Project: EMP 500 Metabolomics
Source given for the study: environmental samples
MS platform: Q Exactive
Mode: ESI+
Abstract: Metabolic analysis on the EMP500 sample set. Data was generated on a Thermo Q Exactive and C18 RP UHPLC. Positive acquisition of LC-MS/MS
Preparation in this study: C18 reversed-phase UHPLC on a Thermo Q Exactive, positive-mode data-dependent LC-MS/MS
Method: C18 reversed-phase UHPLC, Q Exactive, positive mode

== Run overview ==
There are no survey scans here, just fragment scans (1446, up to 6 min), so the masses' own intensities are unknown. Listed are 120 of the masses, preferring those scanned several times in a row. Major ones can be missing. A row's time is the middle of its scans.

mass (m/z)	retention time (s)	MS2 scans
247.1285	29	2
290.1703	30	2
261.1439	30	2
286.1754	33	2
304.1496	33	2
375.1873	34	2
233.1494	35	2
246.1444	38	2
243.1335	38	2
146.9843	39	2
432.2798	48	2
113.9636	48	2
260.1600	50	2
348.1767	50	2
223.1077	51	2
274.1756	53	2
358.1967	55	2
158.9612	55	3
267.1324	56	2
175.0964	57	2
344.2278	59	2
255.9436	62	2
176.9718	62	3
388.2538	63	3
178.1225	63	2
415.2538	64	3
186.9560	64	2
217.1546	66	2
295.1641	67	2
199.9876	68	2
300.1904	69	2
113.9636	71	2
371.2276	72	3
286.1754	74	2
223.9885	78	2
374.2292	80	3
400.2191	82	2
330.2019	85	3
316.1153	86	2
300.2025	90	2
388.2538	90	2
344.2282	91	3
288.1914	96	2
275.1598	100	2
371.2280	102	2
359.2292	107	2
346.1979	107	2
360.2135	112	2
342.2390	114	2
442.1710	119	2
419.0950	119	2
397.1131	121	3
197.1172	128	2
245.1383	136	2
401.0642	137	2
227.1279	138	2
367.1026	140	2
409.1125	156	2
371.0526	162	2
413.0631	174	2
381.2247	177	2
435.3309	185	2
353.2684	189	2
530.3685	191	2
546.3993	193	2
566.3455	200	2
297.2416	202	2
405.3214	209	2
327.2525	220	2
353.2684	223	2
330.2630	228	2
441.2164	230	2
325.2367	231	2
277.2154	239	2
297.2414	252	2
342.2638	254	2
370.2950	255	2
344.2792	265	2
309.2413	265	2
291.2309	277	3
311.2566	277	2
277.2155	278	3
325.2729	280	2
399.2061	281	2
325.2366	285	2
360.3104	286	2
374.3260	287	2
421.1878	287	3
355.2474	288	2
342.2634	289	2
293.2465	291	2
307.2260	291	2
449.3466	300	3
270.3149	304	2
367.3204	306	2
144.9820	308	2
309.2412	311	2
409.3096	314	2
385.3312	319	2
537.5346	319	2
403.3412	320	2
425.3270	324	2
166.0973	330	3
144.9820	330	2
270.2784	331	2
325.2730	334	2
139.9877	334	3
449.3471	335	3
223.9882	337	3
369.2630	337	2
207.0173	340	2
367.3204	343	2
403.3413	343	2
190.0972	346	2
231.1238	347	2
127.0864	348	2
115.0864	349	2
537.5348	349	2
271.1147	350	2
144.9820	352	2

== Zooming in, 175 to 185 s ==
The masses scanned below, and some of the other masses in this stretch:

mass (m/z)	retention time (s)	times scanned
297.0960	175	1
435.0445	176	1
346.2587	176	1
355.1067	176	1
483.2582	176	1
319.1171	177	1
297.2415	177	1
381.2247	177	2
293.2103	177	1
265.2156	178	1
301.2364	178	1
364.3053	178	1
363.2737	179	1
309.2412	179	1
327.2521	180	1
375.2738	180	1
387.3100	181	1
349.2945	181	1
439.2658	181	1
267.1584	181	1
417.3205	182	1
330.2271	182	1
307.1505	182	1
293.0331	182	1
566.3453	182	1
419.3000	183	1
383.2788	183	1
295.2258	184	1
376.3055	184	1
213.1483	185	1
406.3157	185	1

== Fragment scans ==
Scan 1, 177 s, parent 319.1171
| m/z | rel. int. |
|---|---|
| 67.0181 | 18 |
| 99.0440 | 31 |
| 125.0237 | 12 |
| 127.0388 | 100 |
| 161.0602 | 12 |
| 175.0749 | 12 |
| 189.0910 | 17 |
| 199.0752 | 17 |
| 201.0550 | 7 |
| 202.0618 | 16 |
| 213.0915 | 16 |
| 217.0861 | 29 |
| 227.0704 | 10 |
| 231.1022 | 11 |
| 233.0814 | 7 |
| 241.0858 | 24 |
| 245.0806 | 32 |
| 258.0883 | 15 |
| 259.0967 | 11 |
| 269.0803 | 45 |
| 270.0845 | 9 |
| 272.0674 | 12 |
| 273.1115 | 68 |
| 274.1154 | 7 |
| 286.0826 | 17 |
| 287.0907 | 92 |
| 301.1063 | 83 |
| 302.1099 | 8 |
Ion C17H19O6+, likely [M+H]+ of C17H18O6; structure open. Estimated probability 0.95.
Peak formulas, by exact mass: m/z 301.1063 C17H17O5+ (loss of H2O); m/z 287.0907 C16H15O5+ (loss of CH4O); m/z 286.0826 C16H14O5+•; m/z 273.1115 C16H17O4+ (loss of CH2O2); m/z 272.0674 C15H12O5+•; m/z 269.0803 C16H13O4+; m/z 259.0967 C15H15O4+ (loss of C2H4O2); m/z 258.0883 C15H14O4+•; m/z 245.0806 C14H13O4+ (loss of C3H6O2); m/z 241.0858 C15H13O3+ (loss of C2H6O3); m/z 233.0814 C13H13O4+ (loss of C4H6O2); m/z 231.1022 C14H15O3+ (loss of C3H4O3); m/z 227.0704 C14H11O3+ (loss of C3H8O3); m/z 217.0861 C13H13O3+; m/z 213.0915 C14H13O2+; m/z 202.0618 C12H10O3+•; m/z 201.0550 C12H9O3+; m/z 199.0752 C13H11O2+; m/z 189.0910 C12H13O2+; m/z 175.0749 C11H11O2+; m/z 161.0602 C10H9O2+; m/z 127.0388 C6H7O3+; m/z 125.0237 C6H5O3+; m/z 99.0440 C5H7O2+; m/z 67.0181 C4H3O+

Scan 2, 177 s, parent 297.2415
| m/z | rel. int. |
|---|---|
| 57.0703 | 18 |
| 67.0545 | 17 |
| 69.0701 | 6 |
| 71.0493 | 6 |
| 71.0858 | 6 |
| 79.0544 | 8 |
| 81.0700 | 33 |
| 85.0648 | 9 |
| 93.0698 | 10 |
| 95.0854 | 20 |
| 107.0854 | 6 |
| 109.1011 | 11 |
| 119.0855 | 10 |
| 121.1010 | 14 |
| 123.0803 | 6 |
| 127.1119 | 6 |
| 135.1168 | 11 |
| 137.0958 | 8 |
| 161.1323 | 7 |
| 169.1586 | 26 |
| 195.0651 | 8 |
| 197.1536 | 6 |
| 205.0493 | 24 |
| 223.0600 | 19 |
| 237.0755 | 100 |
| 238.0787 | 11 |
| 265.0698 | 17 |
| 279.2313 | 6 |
The ion is C18H33O3+.

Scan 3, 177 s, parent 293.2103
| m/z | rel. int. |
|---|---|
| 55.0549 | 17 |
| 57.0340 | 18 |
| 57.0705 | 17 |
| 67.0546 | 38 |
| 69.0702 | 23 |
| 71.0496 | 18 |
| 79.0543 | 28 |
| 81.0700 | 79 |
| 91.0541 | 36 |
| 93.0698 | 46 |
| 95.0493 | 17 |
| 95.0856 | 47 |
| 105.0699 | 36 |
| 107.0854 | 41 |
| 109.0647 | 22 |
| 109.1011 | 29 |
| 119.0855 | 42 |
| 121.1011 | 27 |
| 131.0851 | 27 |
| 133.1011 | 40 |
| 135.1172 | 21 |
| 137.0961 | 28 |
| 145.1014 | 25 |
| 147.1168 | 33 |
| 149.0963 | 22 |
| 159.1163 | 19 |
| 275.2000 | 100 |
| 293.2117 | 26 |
The ion is C18H29O3+. Estimated probability 0.99.
Peak formulas, by exact mass: m/z 293.2117 C18H29O3+ precursor; m/z 275.2000 C18H27O2+ (loss of H2O); m/z 159.1163 C12H15+; m/z 149.0963 C10H13O+; m/z 147.1168 C11H15+; m/z 145.1014 C11H13+; m/z 137.0961 C9H13O+; m/z 135.1172 C10H15+; m/z 133.1011 C10H13+; m/z 131.0851 C10H11+; m/z 121.1011 C9H13+; m/z 119.0855 C9H11+; m/z 109.1011 C8H13+; m/z 109.0647 C7H9O+; m/z 107.0854 C8H11+; m/z 105.0699 C8H9+; m/z 95.0856 C7H11+; m/z 95.0493 C6H7O+; m/z 93.0698 C7H9+; m/z 91.0541 C7H7+; m/z 81.0700 C6H9+; m/z 79.0543 C6H7+; m/z 71.0496 C4H7O+; m/z 69.0702 C5H9+; m/z 67.0546 C5H7+; m/z 57.0705 C4H9+; m/z 57.0340 C3H5O+; m/z 55.0549 C4H7+

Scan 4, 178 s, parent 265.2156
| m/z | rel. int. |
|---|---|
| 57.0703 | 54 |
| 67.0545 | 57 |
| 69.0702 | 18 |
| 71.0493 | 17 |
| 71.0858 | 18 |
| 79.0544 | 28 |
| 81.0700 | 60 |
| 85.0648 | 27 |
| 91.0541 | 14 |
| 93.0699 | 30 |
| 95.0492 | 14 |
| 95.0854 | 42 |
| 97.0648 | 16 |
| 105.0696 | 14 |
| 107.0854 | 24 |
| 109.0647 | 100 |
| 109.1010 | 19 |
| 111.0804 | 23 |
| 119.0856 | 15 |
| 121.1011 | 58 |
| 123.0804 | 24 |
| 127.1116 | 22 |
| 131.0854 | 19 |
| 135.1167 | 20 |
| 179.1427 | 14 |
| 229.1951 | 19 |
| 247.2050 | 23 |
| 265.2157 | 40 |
The ion is C17H29O2+. Estimated probability 1.00.
Peak formulas, by exact mass: m/z 265.2157 C17H29O2+ precursor; m/z 247.2050 C17H27O+ (loss of H2O); m/z 229.1951 C17H25+ (loss of 2 H2O); m/z 179.1427 C12H19O+ (loss of C5H10O); m/z 135.1167 C10H15+; m/z 131.0854 C10H11+; m/z 127.1116 C8H15O+; m/z 123.0804 C8H11O+; m/z 121.1011 C9H13+; m/z 119.0856 C9H11+; m/z 111.0804 C7H11O+; m/z 109.1010 C8H13+; m/z 109.0647 C7H9O+; m/z 107.0854 C8H11+; m/z 105.0696 C8H9+; m/z 97.0648 C6H9O+; m/z 95.0854 C7H11+; m/z 95.0492 C6H7O+; m/z 93.0699 C7H9+; m/z 91.0541 C7H7+; m/z 85.0648 C5H9O+; m/z 81.0700 C6H9+; m/z 79.0544 C6H7+; m/z 71.0858 C5H11+; m/z 71.0493 C4H7O+; m/z 69.0702 C5H9+; m/z 67.0545 C5H7+; m/z 57.0703 C4H9+

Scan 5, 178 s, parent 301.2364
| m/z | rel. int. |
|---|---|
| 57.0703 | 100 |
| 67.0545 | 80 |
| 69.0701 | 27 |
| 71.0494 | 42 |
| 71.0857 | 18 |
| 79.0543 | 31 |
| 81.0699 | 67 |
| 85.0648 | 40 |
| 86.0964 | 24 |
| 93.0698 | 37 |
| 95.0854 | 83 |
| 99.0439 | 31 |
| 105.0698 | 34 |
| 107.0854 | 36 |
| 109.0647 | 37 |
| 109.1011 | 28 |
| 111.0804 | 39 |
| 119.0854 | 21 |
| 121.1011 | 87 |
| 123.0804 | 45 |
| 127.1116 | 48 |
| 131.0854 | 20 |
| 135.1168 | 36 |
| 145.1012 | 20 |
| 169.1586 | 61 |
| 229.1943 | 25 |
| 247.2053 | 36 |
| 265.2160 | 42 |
Ion C17H33O4+; neutral C17H32O4, RDBE 2; structure open.
Peak formulas, by exact mass: m/z 265.2160 C17H29O2+ (loss of 2 H2O); m/z 247.2053 C17H27O+ (loss of 3 H2O); m/z 229.1943 C17H25+; m/z 169.1586 C11H21O+; m/z 145.1012 C11H13+; m/z 135.1168 C10H15+; m/z 131.0854 C10H11+; m/z 127.1116 C8H15O+; m/z 123.0804 C8H11O+; m/z 121.1011 C9H13+; m/z 119.0854 C9H11+; m/z 111.0804 C7H11O+; m/z 109.1011 C8H13+; m/z 109.0647 C7H9O+; m/z 107.0854 C8H11+; m/z 105.0698 C8H9+; m/z 99.0439 C5H7O2+; m/z 95.0854 C7H11+; m/z 93.0698 C7H9+; m/z 85.0648 C5H9O+; m/z 81.0699 C6H9+; m/z 79.0543 C6H7+; m/z 71.0857 C5H11+; m/z 71.0494 C4H7O+; m/z 69.0701 C5H9+; m/z 67.0545 C5H7+; m/z 57.0703 C4H9+

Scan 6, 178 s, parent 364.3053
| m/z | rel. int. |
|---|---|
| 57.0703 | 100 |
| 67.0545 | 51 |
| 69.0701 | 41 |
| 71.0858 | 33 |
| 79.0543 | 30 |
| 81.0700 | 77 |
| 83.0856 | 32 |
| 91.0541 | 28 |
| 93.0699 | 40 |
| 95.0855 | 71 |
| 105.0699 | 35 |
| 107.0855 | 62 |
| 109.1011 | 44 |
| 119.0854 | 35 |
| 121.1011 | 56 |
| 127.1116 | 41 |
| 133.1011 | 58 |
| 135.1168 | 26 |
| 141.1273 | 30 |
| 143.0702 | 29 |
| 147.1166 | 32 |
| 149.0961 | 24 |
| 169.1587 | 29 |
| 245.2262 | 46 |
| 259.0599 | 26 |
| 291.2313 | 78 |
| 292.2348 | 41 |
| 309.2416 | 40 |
Fragments with one fitting formula: 147.1166 C11H15+, 135.1168 C10H15+, 133.1011 C10H13+, 121.1011 C9H13+, 119.0854 C9H11+, 109.1011 C8H13+, 107.0855 C8H11+, 105.0699 C8H9+, 95.0855 C7H11+, 93.0699 C7H9+, 91.0541 C7H7+, 83.0856 C6H11+, 81.0700 C6H9+, 79.0543 C6H7+, 71.0858 C5H11+, 69.0701 C5H9+, 67.0545 C5H7+, 57.0703 C4H9+. Often a marker: 91.0541 (benzyl or tropylium); isomers are possible. Formula candidates: C19H42NO5+, score 0.45. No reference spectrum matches.

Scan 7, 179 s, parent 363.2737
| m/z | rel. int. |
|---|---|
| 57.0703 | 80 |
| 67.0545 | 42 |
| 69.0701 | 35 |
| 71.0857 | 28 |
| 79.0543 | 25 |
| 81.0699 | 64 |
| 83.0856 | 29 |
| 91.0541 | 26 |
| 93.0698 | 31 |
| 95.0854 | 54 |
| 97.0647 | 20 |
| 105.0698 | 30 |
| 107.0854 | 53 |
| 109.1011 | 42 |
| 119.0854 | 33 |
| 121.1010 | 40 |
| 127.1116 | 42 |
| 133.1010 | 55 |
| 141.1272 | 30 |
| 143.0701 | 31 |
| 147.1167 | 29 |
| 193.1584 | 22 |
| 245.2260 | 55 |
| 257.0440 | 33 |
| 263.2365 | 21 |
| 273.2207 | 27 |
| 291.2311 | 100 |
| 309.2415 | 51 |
Neutral losses: 3 H2O to 309.2415. Formula candidates: C19H39O6+, score 0.79. The first would be C19H38O6 as [M+H]+. If C19H39O6+: fragments: 309.2415 C19H33O3+, 291.2311 C19H31O2+, 273.2207 C19H29O+, 263.2365 C18H31O+, 245.2260 C18H29+, 193.1584 C13H21O+, 147.1167 C11H15+, 143.0701 C7H11O3+, 141.1272 C9H17O+, 133.1010 C10H13+, 127.1116 C8H15O+, 121.1010 C9H13+, 119.0854 C9H11+, 109.1011 C8H13+, 107.0854 C8H11+, 105.0698 C8H9+, 97.0647 C6H9O+, 95.0854 C7H11+, 93.0698 C7H9+, 91.0541 C7H7+, 83.0856 C6H11+, 81.0699 C6H9+, 79.0543 C6H7+, 71.0857 C5H11+, 69.0701 C5H9+, 67.0545 C5H7+, 57.0703 C4H9+. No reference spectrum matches.

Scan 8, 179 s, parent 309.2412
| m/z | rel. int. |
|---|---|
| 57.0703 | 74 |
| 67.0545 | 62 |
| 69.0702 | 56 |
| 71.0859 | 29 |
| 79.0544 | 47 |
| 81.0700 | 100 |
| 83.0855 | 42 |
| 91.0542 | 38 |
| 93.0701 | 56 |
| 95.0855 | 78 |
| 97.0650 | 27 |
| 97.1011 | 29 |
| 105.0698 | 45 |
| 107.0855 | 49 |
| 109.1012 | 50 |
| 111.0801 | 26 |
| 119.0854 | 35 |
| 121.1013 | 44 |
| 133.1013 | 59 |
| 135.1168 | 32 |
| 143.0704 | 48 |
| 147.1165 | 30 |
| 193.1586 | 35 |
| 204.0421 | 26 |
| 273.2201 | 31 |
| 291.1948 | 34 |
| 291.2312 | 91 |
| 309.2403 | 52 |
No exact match. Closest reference: FA 18:2;O3 ([M+H-2H2O]+ 293.2111), shifted by +16.0313 (+CH4). That gives C19H33O3+. The formula is firmer than the structure.
Peak formulas, by exact mass: m/z 309.2403 C19H33O3+ precursor; m/z 291.2312 C19H31O2+ (loss of H2O); m/z 273.2201 C19H29O+ (loss of 2 H2O); m/z 147.1165 C11H15+; m/z 135.1168 C10H15+; m/z 133.1013 C10H13+; m/z 121.1013 C9H13+; m/z 119.0854 C9H11+; m/z 111.0801 C7H11O+; m/z 109.1012 C8H13+; m/z 107.0855 C8H11+; m/z 105.0698 C8H9+; m/z 97.1011 C7H13+; m/z 97.0650 C6H9O+; m/z 95.0855 C7H11+; m/z 93.0701 C7H9+; m/z 91.0542 C7H7+; m/z 83.0855 C6H11+; m/z 81.0700 C6H9+; m/z 79.0544 C6H7+; m/z 71.0859 C5H11+; m/z 69.0702 C5H9+; m/z 67.0545 C5H7+

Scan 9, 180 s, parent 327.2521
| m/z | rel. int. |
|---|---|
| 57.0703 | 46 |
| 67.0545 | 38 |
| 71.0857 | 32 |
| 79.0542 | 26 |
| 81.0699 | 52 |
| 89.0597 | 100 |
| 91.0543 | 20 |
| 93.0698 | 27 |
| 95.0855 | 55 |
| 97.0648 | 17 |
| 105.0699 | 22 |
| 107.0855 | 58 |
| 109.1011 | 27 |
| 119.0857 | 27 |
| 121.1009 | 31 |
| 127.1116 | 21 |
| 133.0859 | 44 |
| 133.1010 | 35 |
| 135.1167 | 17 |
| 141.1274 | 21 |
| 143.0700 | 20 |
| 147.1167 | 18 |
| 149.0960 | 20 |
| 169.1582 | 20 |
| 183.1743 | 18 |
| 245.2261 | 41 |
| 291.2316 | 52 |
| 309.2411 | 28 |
Ion C19H35O4+, likely [M+H]+ of C19H34O4; structure open. Estimated probability 0.76.
Peak formulas, by exact mass: m/z 309.2411 C19H33O3+ (loss of H2O); m/z 291.2316 C19H31O2+ (loss of 2 H2O); m/z 245.2261 C18H29+; m/z 183.1743 C12H23O+; m/z 169.1582 C11H21O+; m/z 149.0960 C10H13O+; m/z 147.1167 C11H15+; m/z 143.0700 C7H11O3+; m/z 141.1274 C9H17O+; m/z 135.1167 C10H15+; m/z 133.1010 C10H13+; m/z 127.1116 C8H15O+; m/z 121.1009 C9H13+; m/z 119.0857 C9H11+; m/z 109.1011 C8H13+; m/z 107.0855 C8H11+; m/z 105.0699 C8H9+; m/z 97.0648 C6H9O+; m/z 95.0855 C7H11+; m/z 93.0698 C7H9+; m/z 91.0543 C7H7+; m/z 81.0699 C6H9+; m/z 79.0542 C6H7+; m/z 71.0857 C5H11+; m/z 67.0545 C5H7+; m/z 57.0703 C4H9+

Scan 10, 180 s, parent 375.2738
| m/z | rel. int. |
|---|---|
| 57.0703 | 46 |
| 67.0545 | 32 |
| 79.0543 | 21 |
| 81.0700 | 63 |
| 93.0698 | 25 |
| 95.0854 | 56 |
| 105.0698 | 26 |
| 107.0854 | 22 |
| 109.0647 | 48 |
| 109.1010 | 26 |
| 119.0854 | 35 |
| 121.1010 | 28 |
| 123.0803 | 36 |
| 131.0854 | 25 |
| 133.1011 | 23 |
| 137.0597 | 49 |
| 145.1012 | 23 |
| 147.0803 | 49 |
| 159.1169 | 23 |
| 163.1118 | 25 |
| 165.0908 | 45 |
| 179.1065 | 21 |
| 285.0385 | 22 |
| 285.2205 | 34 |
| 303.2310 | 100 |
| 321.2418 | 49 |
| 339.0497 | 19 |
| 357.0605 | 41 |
Neutral losses: 3 H2O to 321.2418. Formula candidates: C20H39O6+, score 0.73. The first would be C20H38O6 as [M+H]+. If C20H39O6+: peaks explained: 321.2418 C20H33O3+, 303.2310 C20H31O2+, 285.2205 C20H29O+, 179.1065 C11H15O2+, 165.0908 C10H13O2+, 163.1118 C11H15O+, 159.1169 C12H15+, 147.0803 C10H11O+, 145.1012 C11H13+, 137.0597 C8H9O2+, 133.1011 C10H13+, 131.0854 C10H11+, 123.0803 C8H11O+, 121.1010 C9H13+, 119.0854 C9H11+, 109.1010 C8H13+, 109.0647 C7H9O+, 107.0854 C8H11+, 105.0698 C8H9+, 95.0854 C7H11+, 93.0698 C7H9+, 81.0700 C6H9+, 79.0543 C6H7+, 67.0545 C5H7+, 57.0703 C4H9+. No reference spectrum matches. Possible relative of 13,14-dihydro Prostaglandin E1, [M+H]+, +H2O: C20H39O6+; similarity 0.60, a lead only.

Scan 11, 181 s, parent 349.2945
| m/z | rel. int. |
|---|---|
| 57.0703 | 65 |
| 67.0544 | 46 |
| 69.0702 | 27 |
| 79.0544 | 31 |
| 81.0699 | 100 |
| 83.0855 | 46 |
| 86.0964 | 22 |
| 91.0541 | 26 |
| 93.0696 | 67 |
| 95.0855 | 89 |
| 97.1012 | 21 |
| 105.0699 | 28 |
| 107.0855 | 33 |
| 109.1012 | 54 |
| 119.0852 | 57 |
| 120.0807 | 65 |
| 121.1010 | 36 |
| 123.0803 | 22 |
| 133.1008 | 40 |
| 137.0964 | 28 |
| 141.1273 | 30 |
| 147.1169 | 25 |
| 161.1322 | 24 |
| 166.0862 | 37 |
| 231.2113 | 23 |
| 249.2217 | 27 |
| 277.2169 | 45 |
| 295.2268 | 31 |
Fragments with one fitting formula: 147.1169 C11H15+, 137.0964 C9H13O+, 133.1008 C10H13+, 121.1010 C9H13+, 120.0807 C8H10N+, 119.0852 C9H11+, 109.1012 C8H13+, 107.0855 C8H11+, 105.0699 C8H9+, 97.1012 C7H13+, 95.0855 C7H11+, 93.0696 C7H9+, 91.0541 C7H7+, 86.0964 C5H12N+, 83.0855 C6H11+, 81.0699 C6H9+, 79.0544 C6H7+, 69.0702 C5H9+, 67.0544 C5H7+, 57.0703 C4H9+. Often a marker: 120.0807 (phenylalanine immonium), 91.0541 (benzyl or tropylium), 86.0964 (leucine or isoleucine immonium); isomers are possible. Formula: undetermined. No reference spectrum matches.

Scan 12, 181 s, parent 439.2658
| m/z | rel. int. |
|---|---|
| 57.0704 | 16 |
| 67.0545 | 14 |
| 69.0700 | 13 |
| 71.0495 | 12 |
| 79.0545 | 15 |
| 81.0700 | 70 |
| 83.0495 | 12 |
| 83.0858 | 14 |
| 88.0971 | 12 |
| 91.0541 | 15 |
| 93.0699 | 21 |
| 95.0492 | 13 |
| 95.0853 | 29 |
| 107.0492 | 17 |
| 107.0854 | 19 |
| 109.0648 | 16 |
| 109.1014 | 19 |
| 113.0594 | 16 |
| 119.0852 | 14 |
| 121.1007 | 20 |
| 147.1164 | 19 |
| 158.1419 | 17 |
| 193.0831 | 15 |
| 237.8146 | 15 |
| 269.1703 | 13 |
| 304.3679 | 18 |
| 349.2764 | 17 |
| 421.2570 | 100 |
Neutral losses: H2O to 421.2570. Formula candidates: C22H40NaO7+, score 0.62. The first would be C22H40O7 as [M+Na]+. If C22H40NaO7+: assigned ions: 421.2570 C22H38NaO6+, 193.0831 C9H14NaO3+, 147.1164 C11H15+, 121.1007 C9H13+, 119.0852 C9H11+, 113.0594 C6H9O2+, 109.1014 C8H13+, 109.0648 C7H9O+, 107.0854 C8H11+, 107.0492 C7H7O+, 95.0853 C7H11+, 95.0492 C6H7O+, 93.0699 C7H9+, 91.0541 C7H7+, 83.0858 C6H11+, 83.0495 C5H7O+, 81.0700 C6H9+, 79.0545 C6H7+, 71.0495 C4H7O+, 69.0700 C5H9+, 67.0545 C5H7+, 57.0704 C4H9+. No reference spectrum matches. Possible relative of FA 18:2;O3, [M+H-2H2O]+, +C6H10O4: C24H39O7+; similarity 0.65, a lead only.

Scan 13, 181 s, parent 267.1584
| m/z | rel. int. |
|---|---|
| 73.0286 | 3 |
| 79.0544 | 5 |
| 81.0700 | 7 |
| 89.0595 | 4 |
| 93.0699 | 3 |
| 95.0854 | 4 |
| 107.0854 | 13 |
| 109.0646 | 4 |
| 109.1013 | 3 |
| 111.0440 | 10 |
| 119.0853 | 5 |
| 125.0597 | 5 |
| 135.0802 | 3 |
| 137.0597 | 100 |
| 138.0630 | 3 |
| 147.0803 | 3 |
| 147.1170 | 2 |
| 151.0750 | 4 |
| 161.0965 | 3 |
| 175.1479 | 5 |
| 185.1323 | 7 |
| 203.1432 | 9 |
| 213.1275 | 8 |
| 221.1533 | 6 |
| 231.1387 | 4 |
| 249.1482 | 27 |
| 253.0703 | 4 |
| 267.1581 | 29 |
The ion is C15H23O4+. Estimated probability 1.00.
Peak formulas, by exact mass: m/z 267.1581 C15H23O4+ precursor; m/z 249.1482 C15H21O3+ (loss of H2O); m/z 231.1387 C15H19O2+ (loss of 2 H2O); m/z 221.1533 C14H21O2+ (loss of CH2O2); m/z 213.1275 C15H17O+ (loss of 3 H2O); m/z 203.1432 C14H19O+ (loss of CH2O2 + H2O); m/z 185.1323 C14H17+; m/z 175.1479 C13H19+ (loss of C2H4O4); m/z 137.0597 C8H9O2+; m/z 125.0597 C7H9O2+; m/z 119.0853 C9H11+; m/z 111.0440 C6H7O2+; m/z 107.0854 C8H11+; m/z 95.0854 C7H11+; m/z 81.0700 C6H9+; m/z 79.0544 C6H7+

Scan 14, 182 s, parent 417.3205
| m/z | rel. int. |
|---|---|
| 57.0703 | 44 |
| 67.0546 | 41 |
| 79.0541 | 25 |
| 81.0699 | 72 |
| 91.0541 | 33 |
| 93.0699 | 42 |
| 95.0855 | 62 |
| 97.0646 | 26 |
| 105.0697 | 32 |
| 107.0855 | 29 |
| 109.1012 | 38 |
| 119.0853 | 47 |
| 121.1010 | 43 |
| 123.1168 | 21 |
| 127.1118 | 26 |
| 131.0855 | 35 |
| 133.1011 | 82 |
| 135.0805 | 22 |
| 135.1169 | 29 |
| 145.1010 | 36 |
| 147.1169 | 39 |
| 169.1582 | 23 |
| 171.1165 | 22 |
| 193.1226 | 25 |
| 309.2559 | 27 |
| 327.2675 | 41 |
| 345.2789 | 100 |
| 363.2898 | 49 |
Ion formula probably C23H45O6+. Estimated probability 0.63.
Peak formulas, by exact mass: m/z 363.2898 C23H39O3+ (loss of 3 H2O); m/z 345.2789 C23H37O2+; m/z 327.2675 C23H35O+; m/z 193.1226 C12H17O2+; m/z 171.1165 C13H15+; m/z 169.1582 C11H21O+; m/z 147.1169 C11H15+; m/z 145.1010 C11H13+; m/z 135.1169 C10H15+; m/z 135.0805 C9H11O+; m/z 133.1011 C10H13+; m/z 131.0855 C10H11+; m/z 127.1118 C8H15O+; m/z 123.1168 C9H15+; m/z 121.1010 C9H13+; m/z 119.0853 C9H11+; m/z 109.1012 C8H13+; m/z 107.0855 C8H11+; m/z 105.0697 C8H9+; m/z 97.0646 C6H9O+; m/z 95.0855 C7H11+; m/z 93.0699 C7H9+; m/z 91.0541 C7H7+; m/z 81.0699 C6H9+; m/z 79.0541 C6H7+; m/z 67.0546 C5H7+; m/z 57.0703 C4H9+

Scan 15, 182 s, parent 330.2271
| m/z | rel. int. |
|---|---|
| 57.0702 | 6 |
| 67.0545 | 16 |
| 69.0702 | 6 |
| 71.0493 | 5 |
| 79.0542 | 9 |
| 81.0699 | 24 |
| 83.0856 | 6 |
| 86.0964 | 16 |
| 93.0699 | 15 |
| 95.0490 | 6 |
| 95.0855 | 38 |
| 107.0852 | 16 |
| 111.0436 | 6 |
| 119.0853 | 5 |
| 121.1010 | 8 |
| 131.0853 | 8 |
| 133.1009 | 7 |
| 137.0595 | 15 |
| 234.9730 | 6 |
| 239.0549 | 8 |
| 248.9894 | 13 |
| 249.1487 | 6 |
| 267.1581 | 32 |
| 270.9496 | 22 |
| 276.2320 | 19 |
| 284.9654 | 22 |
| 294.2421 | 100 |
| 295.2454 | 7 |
Fragments with one fitting formula: 121.1010 C9H13+, 119.0853 C9H11+, 107.0852 C8H11+, 95.0855 C7H11+, 93.0699 C7H9+, 86.0964 C5H12N+, 83.0856 C6H11+, 81.0699 C6H9+, 79.0542 C6H7+, 71.0493 C4H7O+, 69.0702 C5H9+, 67.0545 C5H7+, 57.0702 C4H9+. Often a marker: 86.0964 (leucine or isoleucine immonium); isomers are possible. Formula: undetermined. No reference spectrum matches.

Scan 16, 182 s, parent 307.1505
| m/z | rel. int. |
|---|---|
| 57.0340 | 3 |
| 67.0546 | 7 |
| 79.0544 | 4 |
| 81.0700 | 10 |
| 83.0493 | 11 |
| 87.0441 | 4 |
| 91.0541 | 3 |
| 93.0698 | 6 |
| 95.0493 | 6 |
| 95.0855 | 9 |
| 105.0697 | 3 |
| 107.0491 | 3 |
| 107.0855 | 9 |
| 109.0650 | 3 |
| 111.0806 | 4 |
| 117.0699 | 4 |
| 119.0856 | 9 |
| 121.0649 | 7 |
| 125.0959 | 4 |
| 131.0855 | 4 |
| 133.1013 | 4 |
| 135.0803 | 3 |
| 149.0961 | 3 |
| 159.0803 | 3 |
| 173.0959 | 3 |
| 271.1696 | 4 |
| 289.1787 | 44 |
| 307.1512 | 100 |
Ion formula probably C15H24NaO5+. Another ion of the same compound would help confirm this. Estimated probability 0.76.
Peak formulas, by exact mass: m/z 307.1512 C15H24NaO5+ precursor; m/z 173.0959 C12H13O+; m/z 159.0803 C11H11O+; m/z 149.0961 C10H13O+; m/z 135.0803 C9H11O+; m/z 133.1013 C10H13+; m/z 131.0855 C10H11+; m/z 125.0959 C8H13O+; m/z 121.0649 C8H9O+; m/z 119.0856 C9H11+; m/z 117.0699 C9H9+; m/z 111.0806 C7H11O+; m/z 109.0650 C7H9O+; m/z 107.0855 C8H11+; m/z 107.0491 C7H7O+; m/z 105.0697 C8H9+; m/z 95.0855 C7H11+; m/z 95.0493 C6H7O+; m/z 93.0698 C7H9+; m/z 91.0541 C7H7+; m/z 87.0441 C4H7O2+; m/z 83.0493 C5H7O+; m/z 81.0700 C6H9+; m/z 79.0544 C6H7+; m/z 67.0546 C5H7+; m/z 57.0340 C3H5O+

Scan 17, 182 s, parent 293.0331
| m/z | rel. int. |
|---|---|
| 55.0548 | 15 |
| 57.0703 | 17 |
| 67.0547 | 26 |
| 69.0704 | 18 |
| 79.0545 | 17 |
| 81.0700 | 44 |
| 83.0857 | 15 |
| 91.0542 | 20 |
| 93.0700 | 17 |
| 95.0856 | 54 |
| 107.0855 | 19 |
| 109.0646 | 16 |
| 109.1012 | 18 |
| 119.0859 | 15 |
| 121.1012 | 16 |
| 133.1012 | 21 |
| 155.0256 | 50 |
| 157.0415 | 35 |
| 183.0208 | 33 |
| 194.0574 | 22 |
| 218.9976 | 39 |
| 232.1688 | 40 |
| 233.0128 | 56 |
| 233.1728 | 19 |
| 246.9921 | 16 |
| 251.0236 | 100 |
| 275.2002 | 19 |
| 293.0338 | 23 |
Ion formula probably C12H15Cl2O4+. Estimated probability 0.69.
Peak formulas, by exact mass: m/z 293.0338 C12H15Cl2O4+ precursor; m/z 251.0236 C10H13Cl2O3+ (loss of C2H2O); m/z 246.9921 C10H9Cl2O3+ (loss of C2H6O); m/z 233.0128 C10H11Cl2O2+ (loss of C2H4O2); m/z 218.9976 C9H9Cl2O2+ (loss of C3H6O2); m/z 183.0208 C9H8ClO2+; m/z 157.0415 C8H10ClO+; m/z 155.0256 C8H8ClO+; m/z 133.1012 C10H13+; m/z 121.1012 C9H13+; m/z 119.0859 C9H11+; m/z 109.1012 C8H13+; m/z 109.0646 C7H9O+; m/z 107.0855 C8H11+; m/z 95.0856 C7H11+; m/z 93.0700 C7H9+; m/z 91.0542 C7H7+; m/z 83.0857 C6H11+; m/z 81.0700 C6H9+; m/z 79.0545 C6H7+; m/z 69.0704 C5H9+; m/z 67.0547 C5H7+; m/z 57.0703 C4H9+; m/z 55.0548 C4H7+

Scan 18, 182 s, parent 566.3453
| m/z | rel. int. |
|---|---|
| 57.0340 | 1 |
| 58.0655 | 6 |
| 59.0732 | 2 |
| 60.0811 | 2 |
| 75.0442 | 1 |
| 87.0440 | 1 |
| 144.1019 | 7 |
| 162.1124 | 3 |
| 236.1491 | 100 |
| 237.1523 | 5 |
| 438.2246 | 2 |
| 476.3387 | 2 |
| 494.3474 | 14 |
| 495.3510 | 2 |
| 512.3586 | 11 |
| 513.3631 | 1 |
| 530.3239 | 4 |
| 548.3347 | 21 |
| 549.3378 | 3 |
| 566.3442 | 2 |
Ion formula probably C31H52NO6S+. Estimated probability 0.51.
Peak formulas, by exact mass: m/z 566.3442 C31H52NO6S+ precursor; m/z 494.3474 C28H48NO6+ (loss of C3H4S); m/z 236.1491 C10H22NO5+; m/z 144.1019 C7H14NO2+; m/z 58.0655 C3H8N+

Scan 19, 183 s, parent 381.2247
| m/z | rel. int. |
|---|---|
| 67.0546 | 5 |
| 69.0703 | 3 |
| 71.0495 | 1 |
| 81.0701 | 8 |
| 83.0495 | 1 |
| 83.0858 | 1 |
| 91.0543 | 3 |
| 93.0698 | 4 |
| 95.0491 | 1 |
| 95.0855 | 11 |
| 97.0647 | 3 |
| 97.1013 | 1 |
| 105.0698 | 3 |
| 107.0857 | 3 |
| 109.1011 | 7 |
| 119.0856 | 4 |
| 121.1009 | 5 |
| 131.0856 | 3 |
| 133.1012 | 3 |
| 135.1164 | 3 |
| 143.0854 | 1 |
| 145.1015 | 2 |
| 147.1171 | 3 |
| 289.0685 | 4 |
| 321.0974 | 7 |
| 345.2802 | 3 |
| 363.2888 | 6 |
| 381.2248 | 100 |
Ion formula probably C21H33O6+. Another ion of the same compound would help confirm this. Estimated probability 0.81.
Peak formulas, by exact mass: m/z 381.2248 C21H33O6+ precursor; m/z 147.1171 C11H15+; m/z 145.1015 C11H13+; m/z 143.0854 C11H11+; m/z 135.1164 C10H15+; m/z 133.1012 C10H13+; m/z 131.0856 C10H11+; m/z 121.1009 C9H13+; m/z 119.0856 C9H11+; m/z 109.1011 C8H13+; m/z 107.0857 C8H11+; m/z 105.0698 C8H9+; m/z 97.1013 C7H13+; m/z 97.0647 C6H9O+; m/z 95.0855 C7H11+; m/z 95.0491 C6H7O+; m/z 93.0698 C7H9+; m/z 91.0543 C7H7+; m/z 83.0858 C6H11+; m/z 83.0495 C5H7O+; m/z 81.0701 C6H9+; m/z 71.0495 C4H7O+; m/z 69.0703 C5H9+; m/z 67.0546 C5H7+

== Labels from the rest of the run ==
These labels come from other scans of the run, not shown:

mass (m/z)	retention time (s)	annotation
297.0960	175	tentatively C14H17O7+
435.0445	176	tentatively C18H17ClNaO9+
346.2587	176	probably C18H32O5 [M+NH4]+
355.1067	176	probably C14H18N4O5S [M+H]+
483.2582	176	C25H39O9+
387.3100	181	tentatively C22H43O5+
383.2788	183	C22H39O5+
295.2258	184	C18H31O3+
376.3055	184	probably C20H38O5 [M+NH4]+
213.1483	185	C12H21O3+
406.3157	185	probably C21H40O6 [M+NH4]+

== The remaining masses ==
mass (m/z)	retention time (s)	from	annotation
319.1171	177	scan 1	probably C17H18O6 [M+H]+
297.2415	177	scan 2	probably C18H33O3+
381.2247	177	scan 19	tentatively C21H33O6+
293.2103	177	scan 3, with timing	probably [M+H-2H2O]+ of the molecule that gives 346.2587 (C18H32O5)
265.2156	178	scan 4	C17H29O2+
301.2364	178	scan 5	C17H33O4+
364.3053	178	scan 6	unknown
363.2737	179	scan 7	unknown
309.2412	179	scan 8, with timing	probably [M+H-H2O]+ of the molecule that gives 327.2521 (C19H34O4)
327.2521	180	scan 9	probably C19H34O4 [M+H]+
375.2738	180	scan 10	unknown
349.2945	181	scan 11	unknown
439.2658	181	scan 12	unknown
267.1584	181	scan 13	C15H23O4+
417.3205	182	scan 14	tentatively C23H45O6+
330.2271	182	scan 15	unknown
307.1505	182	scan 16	tentatively C15H24NaO5+
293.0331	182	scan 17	tentatively C12H15Cl2O4+
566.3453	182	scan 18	tentatively C31H52NO6S+
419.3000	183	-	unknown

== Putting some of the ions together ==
- At 176 s, 2 masses probably come from one molecule, C18H32O5: 346.2587 [M+NH4]+ and 293.2103 [M+H-2H2O]+.
- At 180 s, 2 masses probably come from one molecule, C19H34O4: 327.2521 [M+H]+ and 309.2412 [M+H-H2O]+.